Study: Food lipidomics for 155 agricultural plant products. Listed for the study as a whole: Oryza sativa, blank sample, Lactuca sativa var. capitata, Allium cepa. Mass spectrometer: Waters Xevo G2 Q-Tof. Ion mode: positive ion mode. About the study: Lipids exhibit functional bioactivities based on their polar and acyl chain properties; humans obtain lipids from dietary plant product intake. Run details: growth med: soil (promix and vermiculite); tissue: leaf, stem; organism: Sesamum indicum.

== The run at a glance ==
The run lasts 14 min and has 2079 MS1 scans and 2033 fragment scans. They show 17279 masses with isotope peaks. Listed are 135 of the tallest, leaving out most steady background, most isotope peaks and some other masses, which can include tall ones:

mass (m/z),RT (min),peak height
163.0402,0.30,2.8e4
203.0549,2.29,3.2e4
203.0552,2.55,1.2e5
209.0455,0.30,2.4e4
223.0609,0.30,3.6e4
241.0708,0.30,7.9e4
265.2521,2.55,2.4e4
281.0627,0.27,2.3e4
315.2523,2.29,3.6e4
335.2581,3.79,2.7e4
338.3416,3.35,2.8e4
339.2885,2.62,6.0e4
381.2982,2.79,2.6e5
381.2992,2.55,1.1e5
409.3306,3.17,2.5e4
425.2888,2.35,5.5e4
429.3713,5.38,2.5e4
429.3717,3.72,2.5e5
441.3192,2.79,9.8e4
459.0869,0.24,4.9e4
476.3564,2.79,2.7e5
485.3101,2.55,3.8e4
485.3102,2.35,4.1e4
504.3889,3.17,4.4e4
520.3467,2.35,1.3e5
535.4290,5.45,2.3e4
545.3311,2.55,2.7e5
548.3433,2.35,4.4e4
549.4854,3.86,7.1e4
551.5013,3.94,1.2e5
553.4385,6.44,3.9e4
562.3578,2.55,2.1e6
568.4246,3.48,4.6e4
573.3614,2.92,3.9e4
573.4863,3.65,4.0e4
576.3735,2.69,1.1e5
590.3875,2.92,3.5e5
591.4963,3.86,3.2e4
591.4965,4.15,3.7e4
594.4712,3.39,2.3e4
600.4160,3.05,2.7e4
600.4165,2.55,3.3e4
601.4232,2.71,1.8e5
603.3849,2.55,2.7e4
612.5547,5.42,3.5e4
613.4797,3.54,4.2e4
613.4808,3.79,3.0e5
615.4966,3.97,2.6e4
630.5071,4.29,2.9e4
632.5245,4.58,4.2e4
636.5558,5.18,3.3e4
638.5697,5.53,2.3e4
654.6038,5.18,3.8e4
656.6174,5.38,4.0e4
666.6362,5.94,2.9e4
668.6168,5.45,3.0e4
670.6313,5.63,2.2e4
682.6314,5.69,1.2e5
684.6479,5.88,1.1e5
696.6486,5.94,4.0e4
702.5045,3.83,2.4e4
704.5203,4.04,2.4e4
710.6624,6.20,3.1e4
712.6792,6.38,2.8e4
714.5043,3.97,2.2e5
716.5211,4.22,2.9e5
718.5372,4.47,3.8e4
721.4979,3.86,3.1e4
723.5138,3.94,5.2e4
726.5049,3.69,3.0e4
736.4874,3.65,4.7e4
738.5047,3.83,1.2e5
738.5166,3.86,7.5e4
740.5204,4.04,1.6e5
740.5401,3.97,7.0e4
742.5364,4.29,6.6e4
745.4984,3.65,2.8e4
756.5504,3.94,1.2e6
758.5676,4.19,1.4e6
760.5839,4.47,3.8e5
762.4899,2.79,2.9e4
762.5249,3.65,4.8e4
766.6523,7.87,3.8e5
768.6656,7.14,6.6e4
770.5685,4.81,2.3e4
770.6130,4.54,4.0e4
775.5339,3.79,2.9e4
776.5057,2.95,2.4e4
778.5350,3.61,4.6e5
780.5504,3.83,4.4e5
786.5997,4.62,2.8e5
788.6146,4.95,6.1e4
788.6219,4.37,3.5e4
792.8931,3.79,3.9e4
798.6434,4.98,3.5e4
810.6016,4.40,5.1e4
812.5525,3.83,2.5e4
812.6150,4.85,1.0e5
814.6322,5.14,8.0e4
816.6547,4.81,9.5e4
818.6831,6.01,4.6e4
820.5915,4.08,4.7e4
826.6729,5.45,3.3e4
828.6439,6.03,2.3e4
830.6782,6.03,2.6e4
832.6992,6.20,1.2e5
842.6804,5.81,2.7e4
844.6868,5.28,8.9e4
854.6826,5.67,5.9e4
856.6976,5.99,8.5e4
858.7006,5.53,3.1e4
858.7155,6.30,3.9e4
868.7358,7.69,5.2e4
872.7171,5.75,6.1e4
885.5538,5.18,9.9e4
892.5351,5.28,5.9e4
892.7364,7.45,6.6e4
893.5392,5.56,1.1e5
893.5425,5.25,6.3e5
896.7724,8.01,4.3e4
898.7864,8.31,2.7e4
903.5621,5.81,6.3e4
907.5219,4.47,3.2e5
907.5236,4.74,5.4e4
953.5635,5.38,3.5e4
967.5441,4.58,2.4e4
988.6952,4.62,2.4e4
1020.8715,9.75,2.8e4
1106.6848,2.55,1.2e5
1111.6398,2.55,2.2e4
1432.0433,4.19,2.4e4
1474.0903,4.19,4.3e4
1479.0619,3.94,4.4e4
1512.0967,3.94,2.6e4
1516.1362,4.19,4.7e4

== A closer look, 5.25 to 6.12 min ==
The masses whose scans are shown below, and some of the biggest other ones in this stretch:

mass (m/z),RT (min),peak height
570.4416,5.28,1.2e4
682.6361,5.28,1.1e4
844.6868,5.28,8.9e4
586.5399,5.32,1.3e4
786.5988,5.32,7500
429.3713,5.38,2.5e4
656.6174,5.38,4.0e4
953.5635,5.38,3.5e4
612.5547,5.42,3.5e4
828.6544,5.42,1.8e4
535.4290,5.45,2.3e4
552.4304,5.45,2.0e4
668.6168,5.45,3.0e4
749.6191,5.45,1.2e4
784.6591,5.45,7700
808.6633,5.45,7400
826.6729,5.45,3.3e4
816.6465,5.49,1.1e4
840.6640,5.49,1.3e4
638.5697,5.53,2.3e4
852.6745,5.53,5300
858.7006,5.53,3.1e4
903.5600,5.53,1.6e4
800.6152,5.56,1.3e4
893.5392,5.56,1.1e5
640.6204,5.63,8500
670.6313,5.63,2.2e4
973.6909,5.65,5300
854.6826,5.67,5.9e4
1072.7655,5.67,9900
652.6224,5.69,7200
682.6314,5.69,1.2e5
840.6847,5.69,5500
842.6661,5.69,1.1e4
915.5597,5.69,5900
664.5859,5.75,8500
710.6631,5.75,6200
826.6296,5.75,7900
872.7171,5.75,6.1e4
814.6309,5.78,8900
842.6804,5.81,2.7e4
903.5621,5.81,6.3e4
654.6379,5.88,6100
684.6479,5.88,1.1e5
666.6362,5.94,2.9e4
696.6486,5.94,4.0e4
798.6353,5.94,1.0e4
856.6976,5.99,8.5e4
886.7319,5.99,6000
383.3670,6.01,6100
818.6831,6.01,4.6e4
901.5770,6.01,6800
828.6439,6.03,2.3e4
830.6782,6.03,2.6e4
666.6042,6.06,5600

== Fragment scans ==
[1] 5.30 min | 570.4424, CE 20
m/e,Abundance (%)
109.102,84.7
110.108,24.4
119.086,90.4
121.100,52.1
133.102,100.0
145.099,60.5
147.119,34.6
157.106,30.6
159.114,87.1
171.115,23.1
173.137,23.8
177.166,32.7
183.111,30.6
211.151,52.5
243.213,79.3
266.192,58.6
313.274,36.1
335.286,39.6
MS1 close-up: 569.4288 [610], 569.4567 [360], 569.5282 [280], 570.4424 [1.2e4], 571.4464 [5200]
Small ions: 133.102 C10H13+, 119.086 C9H11+, 109.102 C8H13+.

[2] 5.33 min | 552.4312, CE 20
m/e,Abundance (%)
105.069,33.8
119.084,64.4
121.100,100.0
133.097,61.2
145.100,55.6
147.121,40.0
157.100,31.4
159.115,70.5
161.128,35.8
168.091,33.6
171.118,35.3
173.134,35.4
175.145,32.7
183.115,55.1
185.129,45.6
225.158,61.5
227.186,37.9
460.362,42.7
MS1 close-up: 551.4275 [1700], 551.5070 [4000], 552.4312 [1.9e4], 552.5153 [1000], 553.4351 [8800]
Small ions: 145.100 C11H13+, 133.097 C5H13N2O2+.

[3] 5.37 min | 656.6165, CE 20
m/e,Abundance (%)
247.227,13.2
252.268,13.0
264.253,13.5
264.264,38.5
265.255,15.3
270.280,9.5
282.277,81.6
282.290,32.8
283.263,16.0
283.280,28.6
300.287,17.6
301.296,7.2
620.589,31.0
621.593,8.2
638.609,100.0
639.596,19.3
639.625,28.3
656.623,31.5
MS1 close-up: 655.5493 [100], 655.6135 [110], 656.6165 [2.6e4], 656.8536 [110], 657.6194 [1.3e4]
Tentative composition C40H82NO5+. This scan alone may not settle the call.

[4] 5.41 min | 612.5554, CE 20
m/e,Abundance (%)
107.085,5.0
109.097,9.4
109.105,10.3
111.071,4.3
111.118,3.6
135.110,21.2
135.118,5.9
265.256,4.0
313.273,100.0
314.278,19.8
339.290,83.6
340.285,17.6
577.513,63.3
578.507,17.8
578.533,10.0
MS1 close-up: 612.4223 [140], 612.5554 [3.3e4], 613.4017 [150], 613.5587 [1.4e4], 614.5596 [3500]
Tentative composition C37H74NO5+.
Assigned peaks:
- 340.285 C20H38NO3+
- 339.290 C21H39O3+
- 313.273 C19H37O3+
- 107.085 C8H11+

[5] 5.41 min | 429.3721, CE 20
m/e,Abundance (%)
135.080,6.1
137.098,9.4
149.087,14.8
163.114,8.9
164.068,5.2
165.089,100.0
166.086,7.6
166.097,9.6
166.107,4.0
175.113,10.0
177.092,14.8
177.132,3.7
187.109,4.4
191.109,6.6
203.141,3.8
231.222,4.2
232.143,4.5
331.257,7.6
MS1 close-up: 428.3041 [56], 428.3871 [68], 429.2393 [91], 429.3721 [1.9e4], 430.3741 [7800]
Composition C29H49O2+; not identified further. This scan alone may not settle the call.

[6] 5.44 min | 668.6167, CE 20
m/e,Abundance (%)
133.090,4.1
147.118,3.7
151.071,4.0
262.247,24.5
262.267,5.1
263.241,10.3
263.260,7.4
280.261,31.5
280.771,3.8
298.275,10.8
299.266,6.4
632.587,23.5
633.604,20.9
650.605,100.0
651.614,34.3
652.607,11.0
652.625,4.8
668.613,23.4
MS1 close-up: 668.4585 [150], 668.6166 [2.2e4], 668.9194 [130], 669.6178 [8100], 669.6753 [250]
Ion C41H82NO5+, likely [M+H]+ of C41H81NO5; structure open. Estimated probability 0.93. Class: Sphingolipids. This scan alone may not settle the call.
Assigned peaks:
- 668.613 C41H82NO5+ (precursor)
- 650.605 C41H80NO4+ loss of H2O
- 298.275 C18H36NO2+

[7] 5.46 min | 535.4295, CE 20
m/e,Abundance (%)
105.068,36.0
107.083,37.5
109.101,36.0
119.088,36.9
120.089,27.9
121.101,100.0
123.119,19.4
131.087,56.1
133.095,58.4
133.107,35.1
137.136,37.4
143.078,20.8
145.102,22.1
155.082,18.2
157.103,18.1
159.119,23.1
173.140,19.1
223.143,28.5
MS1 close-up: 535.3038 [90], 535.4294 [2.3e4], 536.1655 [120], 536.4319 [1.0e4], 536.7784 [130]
Tentative composition C40H55+. Much of the strong signal is not assigned to this ion.

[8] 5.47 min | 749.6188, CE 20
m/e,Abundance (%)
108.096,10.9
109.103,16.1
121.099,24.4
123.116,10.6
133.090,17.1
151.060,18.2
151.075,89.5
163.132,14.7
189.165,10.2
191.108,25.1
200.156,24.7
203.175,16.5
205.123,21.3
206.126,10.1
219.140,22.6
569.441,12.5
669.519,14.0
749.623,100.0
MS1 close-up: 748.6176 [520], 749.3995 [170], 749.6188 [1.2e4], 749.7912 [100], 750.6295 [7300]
Tentative composition C53H81O2+. This scan alone may not settle the call.

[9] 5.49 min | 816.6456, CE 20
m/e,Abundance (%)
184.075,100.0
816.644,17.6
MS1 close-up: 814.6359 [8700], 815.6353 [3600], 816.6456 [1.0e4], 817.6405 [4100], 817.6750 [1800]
Likely the lipid PC 38:1 (C46H90NO8P, [M+H]+). This scan alone may not settle the call. Estimated probability 0.90.
Assigned peaks:
- 816.644 C46H91NO8P+ (precursor)
- 184.075 C12H10NO+

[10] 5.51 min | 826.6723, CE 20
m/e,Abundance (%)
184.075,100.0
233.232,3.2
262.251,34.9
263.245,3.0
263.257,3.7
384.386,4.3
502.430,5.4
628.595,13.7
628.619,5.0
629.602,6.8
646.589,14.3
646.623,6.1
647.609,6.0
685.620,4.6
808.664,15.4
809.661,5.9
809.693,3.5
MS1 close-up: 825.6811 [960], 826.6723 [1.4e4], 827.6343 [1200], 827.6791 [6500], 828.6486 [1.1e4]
Level 3: PC O-40:3 | C48H92NO7P | [M+H]+.

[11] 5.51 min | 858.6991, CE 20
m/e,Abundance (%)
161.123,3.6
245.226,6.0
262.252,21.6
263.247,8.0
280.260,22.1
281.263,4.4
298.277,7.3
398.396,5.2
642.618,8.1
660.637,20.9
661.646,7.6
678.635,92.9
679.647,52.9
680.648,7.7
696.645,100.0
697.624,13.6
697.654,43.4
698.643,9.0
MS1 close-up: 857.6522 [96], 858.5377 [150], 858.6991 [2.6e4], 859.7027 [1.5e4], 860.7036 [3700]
Composition C49H96NO10+; not identified further. This scan alone may not settle the call.

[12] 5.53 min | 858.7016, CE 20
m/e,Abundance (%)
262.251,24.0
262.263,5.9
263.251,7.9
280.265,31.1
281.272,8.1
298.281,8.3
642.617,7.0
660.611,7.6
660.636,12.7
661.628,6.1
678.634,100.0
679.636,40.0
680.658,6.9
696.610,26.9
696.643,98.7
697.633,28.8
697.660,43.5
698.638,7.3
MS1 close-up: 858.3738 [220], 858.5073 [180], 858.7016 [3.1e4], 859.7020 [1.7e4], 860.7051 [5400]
Ion C49H96NO10+, likely [M+H]+ of C49H95NO10; structure open. Estimated probability 0.94. Class: Sphingolipids.
Assigned peaks:
- 697.633 C43H85O6+
- 696.643 C47H84O3+•
- 696.610 C42H82NO6+
- 680.658 C43H86NO4+
- 678.634 C47H82O2+•
- 661.628 C47H81O+
- 660.611 C39H82NO6+

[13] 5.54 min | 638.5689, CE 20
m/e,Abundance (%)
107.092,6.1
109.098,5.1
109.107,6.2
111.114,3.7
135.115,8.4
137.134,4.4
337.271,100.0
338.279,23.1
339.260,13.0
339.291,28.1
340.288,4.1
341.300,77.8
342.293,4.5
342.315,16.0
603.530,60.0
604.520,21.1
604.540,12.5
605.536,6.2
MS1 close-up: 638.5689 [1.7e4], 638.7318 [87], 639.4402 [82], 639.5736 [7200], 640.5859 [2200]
[M+NH4]+ of DG 18:1_18:1, C39H72O5 (rule-based lipid annotation).
Assigned peaks:
- 604.540 C39H72O4+•
- 342.315 C24H40N+
- 339.291 C21H39O3+

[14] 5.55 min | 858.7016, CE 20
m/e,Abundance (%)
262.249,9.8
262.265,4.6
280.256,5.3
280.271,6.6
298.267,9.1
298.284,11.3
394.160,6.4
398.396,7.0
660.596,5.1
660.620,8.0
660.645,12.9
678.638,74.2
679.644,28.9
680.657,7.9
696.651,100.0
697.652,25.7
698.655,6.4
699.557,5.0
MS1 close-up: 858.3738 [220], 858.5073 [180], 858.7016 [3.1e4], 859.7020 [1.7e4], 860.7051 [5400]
Ion C49H96NO10+, likely [M+H]+ of C49H95NO10; structure open. Estimated probability 0.93. Class: Sphingolipids.
Assigned peaks:
- 696.651 C43H86NO5+
- 680.657 C43H86NO4+
- 678.638 C43H84NO4+
- 660.645 C47H82N+

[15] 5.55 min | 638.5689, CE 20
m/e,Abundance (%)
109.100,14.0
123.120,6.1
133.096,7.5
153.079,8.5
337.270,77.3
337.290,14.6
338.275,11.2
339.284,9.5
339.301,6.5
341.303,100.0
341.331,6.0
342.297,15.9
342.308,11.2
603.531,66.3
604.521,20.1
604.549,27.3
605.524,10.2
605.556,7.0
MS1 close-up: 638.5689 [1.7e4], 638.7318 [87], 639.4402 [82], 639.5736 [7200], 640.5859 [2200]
Composition C39H76NO5+; not identified further. This scan alone may not settle the call.

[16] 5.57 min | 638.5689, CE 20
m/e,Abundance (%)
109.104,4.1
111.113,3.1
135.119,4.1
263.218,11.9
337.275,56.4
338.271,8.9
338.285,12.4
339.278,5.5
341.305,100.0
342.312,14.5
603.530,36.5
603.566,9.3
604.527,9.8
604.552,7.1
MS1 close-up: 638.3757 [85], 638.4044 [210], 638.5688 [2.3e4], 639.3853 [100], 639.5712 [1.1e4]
The fragments point to diacylglycerol: DG 18:0_18:2, C39H72O5, [M+NH4]+.
Assigned peaks:
- 341.305 C21H41O3+
- 338.285 C24H36N+
- 337.275 C21H37O3+

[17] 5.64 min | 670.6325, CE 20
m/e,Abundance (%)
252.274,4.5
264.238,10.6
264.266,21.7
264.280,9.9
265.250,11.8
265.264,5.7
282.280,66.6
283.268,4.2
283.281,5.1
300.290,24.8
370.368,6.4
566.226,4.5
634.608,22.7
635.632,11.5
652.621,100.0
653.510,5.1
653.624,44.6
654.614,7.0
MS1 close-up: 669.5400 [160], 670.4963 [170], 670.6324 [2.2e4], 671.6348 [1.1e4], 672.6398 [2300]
A weak lead: Cer 41:0;O4, C41H83NO5, [M+H]+. The call may need more than this one scan. Estimated probability 0.57.
Assigned peaks:
- 652.621 C41H82NO4+ loss of H2O
- 370.368 C23H48NO2+
- 300.290 C18H38NO2+
- 282.280 C18H36NO+

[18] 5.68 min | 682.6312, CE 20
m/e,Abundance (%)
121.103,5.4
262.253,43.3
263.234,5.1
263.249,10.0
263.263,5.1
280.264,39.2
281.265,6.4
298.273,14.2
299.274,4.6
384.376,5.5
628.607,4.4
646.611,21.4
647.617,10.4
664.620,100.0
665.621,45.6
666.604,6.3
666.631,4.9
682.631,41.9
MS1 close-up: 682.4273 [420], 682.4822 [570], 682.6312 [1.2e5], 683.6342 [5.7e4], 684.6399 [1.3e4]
Composition C42H84NO5+; not identified further. This scan alone may not settle the call.

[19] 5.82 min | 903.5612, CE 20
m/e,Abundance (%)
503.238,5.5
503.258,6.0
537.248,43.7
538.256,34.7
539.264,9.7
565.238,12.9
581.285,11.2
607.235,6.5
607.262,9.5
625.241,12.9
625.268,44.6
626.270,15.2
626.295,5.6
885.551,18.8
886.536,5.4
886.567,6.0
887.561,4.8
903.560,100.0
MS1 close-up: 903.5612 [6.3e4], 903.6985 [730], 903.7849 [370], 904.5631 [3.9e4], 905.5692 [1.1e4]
Tentatively C=Cc1c(C)c2cc3nc(c4c5nc(cc6[nH]c(cc1[nH]2)c(C)c6CC)C(C)=C5C(=O)OC4(O)C(=O)OC)C(CCC(=O)OCC=C(C)CCCC(C)CCCC(C)CCCC(C)C)C3C or a related isomer (C55H74N4O7, [M+H]+). This scan alone may not settle the call. Estimated probability 0.57.
Assigned peaks:
- 903.560 C55H75N4O7+ (precursor)
- 886.536 C55H72N3O7+ loss of NH3
- 885.551 C55H73N4O6+ loss of H2O
- 625.268 C35H37N4O7+
- 539.264 C32H35N4O4+
- 538.256 C29H36N3O7+
- 537.248 C32H33N4O4+
- 503.258 C35H35O3+

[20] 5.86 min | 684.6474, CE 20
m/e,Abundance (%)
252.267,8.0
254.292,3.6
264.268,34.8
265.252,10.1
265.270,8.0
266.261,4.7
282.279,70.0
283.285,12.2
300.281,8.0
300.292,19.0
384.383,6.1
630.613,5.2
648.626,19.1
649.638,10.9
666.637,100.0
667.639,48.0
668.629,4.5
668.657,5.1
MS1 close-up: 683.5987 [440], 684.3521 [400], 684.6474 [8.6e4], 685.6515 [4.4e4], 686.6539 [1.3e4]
A weak lead: Cer 42:0;O4, C42H85NO5, [M+H]+. Estimated probability 0.52.
Assigned peaks:
- 666.637 C42H84NO4+ loss of H2O
- 648.626 C42H82NO3+ loss of 2 H2O
- 384.383 C24H50NO2+
- 282.279 C18H36NO+
- 265.252 C18H33O+
- 264.268 C18H34N+

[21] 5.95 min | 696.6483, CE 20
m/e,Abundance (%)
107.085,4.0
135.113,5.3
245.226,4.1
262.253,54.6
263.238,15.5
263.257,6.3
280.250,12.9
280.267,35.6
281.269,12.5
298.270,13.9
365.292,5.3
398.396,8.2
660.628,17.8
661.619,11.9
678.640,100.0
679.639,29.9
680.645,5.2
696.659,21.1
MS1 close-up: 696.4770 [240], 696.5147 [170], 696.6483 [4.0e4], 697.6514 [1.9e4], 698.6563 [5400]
A weak lead: Cer 43:1;O4, C43H85NO5, [M+H]+. This scan alone may not settle the call. Estimated probability 0.54.
Assigned peaks:
- 678.640 C43H84NO4+ loss of H2O
- 660.628 C43H82NO3+ loss of 2 H2O
- 262.253 C18H32N+
- 245.226 C18H29+

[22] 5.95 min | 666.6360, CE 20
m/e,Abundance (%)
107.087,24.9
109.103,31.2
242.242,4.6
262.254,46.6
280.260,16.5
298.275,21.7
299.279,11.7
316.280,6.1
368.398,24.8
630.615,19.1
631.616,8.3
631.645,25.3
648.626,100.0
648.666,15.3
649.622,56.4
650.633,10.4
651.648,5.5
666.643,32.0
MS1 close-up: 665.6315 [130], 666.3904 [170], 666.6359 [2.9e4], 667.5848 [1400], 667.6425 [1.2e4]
Composition C42H84NO4+; not identified further. This scan alone may not settle the call.

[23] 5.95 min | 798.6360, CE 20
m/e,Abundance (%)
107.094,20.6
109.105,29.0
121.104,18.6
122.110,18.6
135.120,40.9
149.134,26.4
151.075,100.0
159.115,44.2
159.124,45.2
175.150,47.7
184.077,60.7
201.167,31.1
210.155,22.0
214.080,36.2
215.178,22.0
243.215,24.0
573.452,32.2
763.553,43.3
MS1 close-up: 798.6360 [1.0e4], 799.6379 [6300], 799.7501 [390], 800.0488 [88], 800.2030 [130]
Small ions: 159.124 C6H15N4O+.

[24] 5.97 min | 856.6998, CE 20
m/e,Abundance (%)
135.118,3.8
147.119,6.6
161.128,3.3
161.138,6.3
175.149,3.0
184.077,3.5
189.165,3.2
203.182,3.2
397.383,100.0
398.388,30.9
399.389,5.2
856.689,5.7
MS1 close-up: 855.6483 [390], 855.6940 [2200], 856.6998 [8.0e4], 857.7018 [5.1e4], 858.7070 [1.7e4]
[M+NH4]+ of C53H90O7: CCCCCC=CCC=CCCCCCCCC(=O)OCC1OC(OC2CCC3(C)C(=CCC4C3CCC3(C)C(C(C)CCC(CC)C(C)C)CCC43)C2)C(O)C(O)C1O, or an isomer much like it. Estimated probability 0.93. Class: Steroids and steroid derivatives. This scan alone may not settle the call.
Assigned peaks:
- 397.383 C29H49+
Candidates for C53H90O7 [M+NH4]+, with the chance of each:
- CCCCCC=CCC=CCCCCCCCC(=O)OCC1OC(OC2CCC3(C)C(=CCC4C3CCC3(C)C(C(C)CCC(CC)C(C)C)CCC43)C2)C(O)C(O)C1O, p=26%
- CCCCCCC=CCC=CCCCCCCC(=O)OCC1OC(OC2CCC3(C)C(=CCC4C3CCC3(C)C(C(C)CCC(CC)C(C)C)CCC43)C2)C(O)C(O)C1O, p=4%
- CCCCCCC=CCC=CCCCCCCCC(=O)OCC1OC(OC2CCC3(C)C(=CCC4C3CCC3(C)C(C(C)CCC(C)C(C)C)CCC43)C2)C(O)C(O)C1O, p=4%
- other, p=66%

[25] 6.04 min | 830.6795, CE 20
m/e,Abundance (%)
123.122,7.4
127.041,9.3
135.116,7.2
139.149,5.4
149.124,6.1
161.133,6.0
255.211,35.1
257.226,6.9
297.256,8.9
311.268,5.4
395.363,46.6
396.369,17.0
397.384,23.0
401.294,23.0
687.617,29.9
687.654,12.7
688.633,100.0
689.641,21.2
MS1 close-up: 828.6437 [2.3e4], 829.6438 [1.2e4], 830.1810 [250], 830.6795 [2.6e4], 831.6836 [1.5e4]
Small ions: 161.133 C12H17+, 139.149 C10H19+, 135.116 C10H15+.

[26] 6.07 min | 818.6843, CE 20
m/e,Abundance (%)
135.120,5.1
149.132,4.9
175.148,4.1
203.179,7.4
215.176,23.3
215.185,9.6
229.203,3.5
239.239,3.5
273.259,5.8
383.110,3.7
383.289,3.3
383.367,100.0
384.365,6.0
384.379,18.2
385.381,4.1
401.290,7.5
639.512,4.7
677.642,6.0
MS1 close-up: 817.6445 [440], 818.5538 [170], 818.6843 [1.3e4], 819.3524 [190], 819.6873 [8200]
Likely CCCCCCCCCCCCCCCC(=O)OCC1OC(OC2CCC3(C)C(=CCC4C3CCC3(C)C(C(C)CCC(C)C(C)C)CCC43)C2)C(O)C(O)C1O or a close isomer (C50H88O7, [M+NH4]+). Estimated probability 0.84. Class: Steroids and steroid derivatives.
Assigned peaks:
- 677.642 C44H85O4+
- 401.290 C22H41O6+
- 383.367 C28H47+
- 273.259 C20H33+
- 203.179 C15H23+
- 175.148 C13H19+
- 149.132 C11H17+
Candidates for C50H88O7 [M+NH4]+, with the chance of each:
- CCCCCCCCCCCCCCCC(=O)OCC1OC(OC2CCC3(C)C(=CCC4C3CCC3(C)C(C(C)CCC(C)C(C)C)CCC43)C2)C(O)C(O)C1O, p=39%
- CCCCCCCCCCCCCCCC(=O)OC1C(O)C(CO)OC(OC2CCC3C(=CCC4C3CCC3(C)C(C(C)CCC(CC)C(C)C)CCC43)C2)C1O (in silico), p=3%
- other, p=58%

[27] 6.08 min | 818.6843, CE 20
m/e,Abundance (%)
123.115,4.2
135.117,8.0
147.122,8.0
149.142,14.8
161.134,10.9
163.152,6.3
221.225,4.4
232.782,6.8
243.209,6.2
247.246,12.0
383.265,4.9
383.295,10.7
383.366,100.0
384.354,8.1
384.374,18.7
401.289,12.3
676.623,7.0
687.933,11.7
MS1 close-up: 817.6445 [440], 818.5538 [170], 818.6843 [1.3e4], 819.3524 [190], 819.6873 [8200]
Tentatively CCCCCCCCCCCCCCCC(=O)OCC1OC(OC2CCC3(C)C(=CCC4C3CCC3(C)C(C(C)CCC(C)C(C)C)CCC43)C2)C(O)C(O)C1O or a related isomer (C50H88O7, [M+NH4]+). Estimated probability 0.52. Class: Steroids and steroid derivatives.
Assigned peaks:
- 676.623 C43H82NO4+
- 401.289 C22H41O6+
- 384.374 C28H48+•
- 383.366 C28H47+
- 383.295 C26H39O2+
- 135.117 C10H15+

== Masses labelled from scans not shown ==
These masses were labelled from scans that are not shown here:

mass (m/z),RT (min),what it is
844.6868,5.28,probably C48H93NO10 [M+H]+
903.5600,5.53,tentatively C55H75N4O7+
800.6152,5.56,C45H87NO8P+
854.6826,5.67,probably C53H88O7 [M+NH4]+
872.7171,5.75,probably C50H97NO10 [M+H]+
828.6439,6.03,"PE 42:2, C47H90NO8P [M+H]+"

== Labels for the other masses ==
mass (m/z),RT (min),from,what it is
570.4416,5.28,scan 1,unknown
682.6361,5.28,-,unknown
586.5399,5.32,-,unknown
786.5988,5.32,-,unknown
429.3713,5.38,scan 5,probably C29H49O2+
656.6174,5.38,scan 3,tentatively C40H82NO5+
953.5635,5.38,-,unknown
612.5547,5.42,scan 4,tentatively C37H74NO5+
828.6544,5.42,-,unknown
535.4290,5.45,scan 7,tentatively C40H55+ (the spectrum may be mixed)
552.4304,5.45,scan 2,unknown
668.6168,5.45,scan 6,probably C41H81NO5 [M+H]+
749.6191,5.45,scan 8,tentatively C53H81O2+
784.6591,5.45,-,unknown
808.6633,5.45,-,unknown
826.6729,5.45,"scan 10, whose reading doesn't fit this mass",unknown
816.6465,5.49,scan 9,"likely PC 38:1, C46H90NO8P [M+H]+"
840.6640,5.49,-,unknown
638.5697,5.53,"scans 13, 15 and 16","DG 18:1_18:1, C39H72O5 [M+NH4]+"
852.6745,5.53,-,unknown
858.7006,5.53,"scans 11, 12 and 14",probably C49H95NO10 [M+H]+
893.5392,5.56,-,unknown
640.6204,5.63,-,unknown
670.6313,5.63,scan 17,"tentatively Cer 41:0;O4, C41H83NO5 [M+H]+"
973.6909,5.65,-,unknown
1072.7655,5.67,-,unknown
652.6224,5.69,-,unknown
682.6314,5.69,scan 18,probably C42H84NO5+
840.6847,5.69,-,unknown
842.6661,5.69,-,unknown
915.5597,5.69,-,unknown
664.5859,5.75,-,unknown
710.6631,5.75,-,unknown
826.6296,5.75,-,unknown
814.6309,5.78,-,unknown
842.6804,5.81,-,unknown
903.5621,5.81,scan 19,"tentatively C=Cc1c(C)c2cc3nc(c4c5nc(cc6[nH]c(cc1[nH]2)c(C)c6CC)C(C)=C5C(=O)OC4(O)C(=O)OC)C(CCC(=O)OCC=C(C)CCCC(C)CCCC(C)CCCC(C)C)C3C or an isomer, C55H74N4O7 [M+H]+"
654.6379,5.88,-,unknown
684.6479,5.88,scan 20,"tentatively Cer 42:0;O4, C42H85NO5 [M+H]+"
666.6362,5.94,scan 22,probably C42H84NO4+
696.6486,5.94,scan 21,"tentatively Cer 43:1;O4, C43H85NO5 [M+H]+"
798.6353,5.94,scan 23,unknown
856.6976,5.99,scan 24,"likely CCCCCC=CCC=CCCCCCCCC(=O)OCC1OC(OC2CCC3(C)C(=CCC4C3CCC3(C)C(C(C)CCC(CC)C(C)C)CCC43)C2)C(O)C(O)C1O or an isomer, C53H90O7 [M+NH4]+"
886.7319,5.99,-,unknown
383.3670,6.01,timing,probably an in-source fragment of the molecule that gives 818.6831 (C50H88O7)
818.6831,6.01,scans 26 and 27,"likely CCCCCCCCCCCCCCCC(=O)OCC1OC(OC2CCC3(C)C(=CCC4C3CCC3(C)C(C(C)CCC(C)C(C)C)CCC43)C2)C(O)C(O)C1O or an isomer, C50H88O7 [M+NH4]+"
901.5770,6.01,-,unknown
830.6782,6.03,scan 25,unknown
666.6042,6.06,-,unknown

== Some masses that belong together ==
- At 6.01 min, 2 masses probably come from one molecule, likely CCCCCCCCCCCCCCCC(=O)OCC1OC(OC2CCC3(C)C(=CCC4C3CCC3(C)C(C(C)CCC(C)C(C)C)CCC43)C2)C(O)C(O)C1O or an isomer (C50H88O7): 818.6831 [M+NH4]+ and 383.3670 fragment.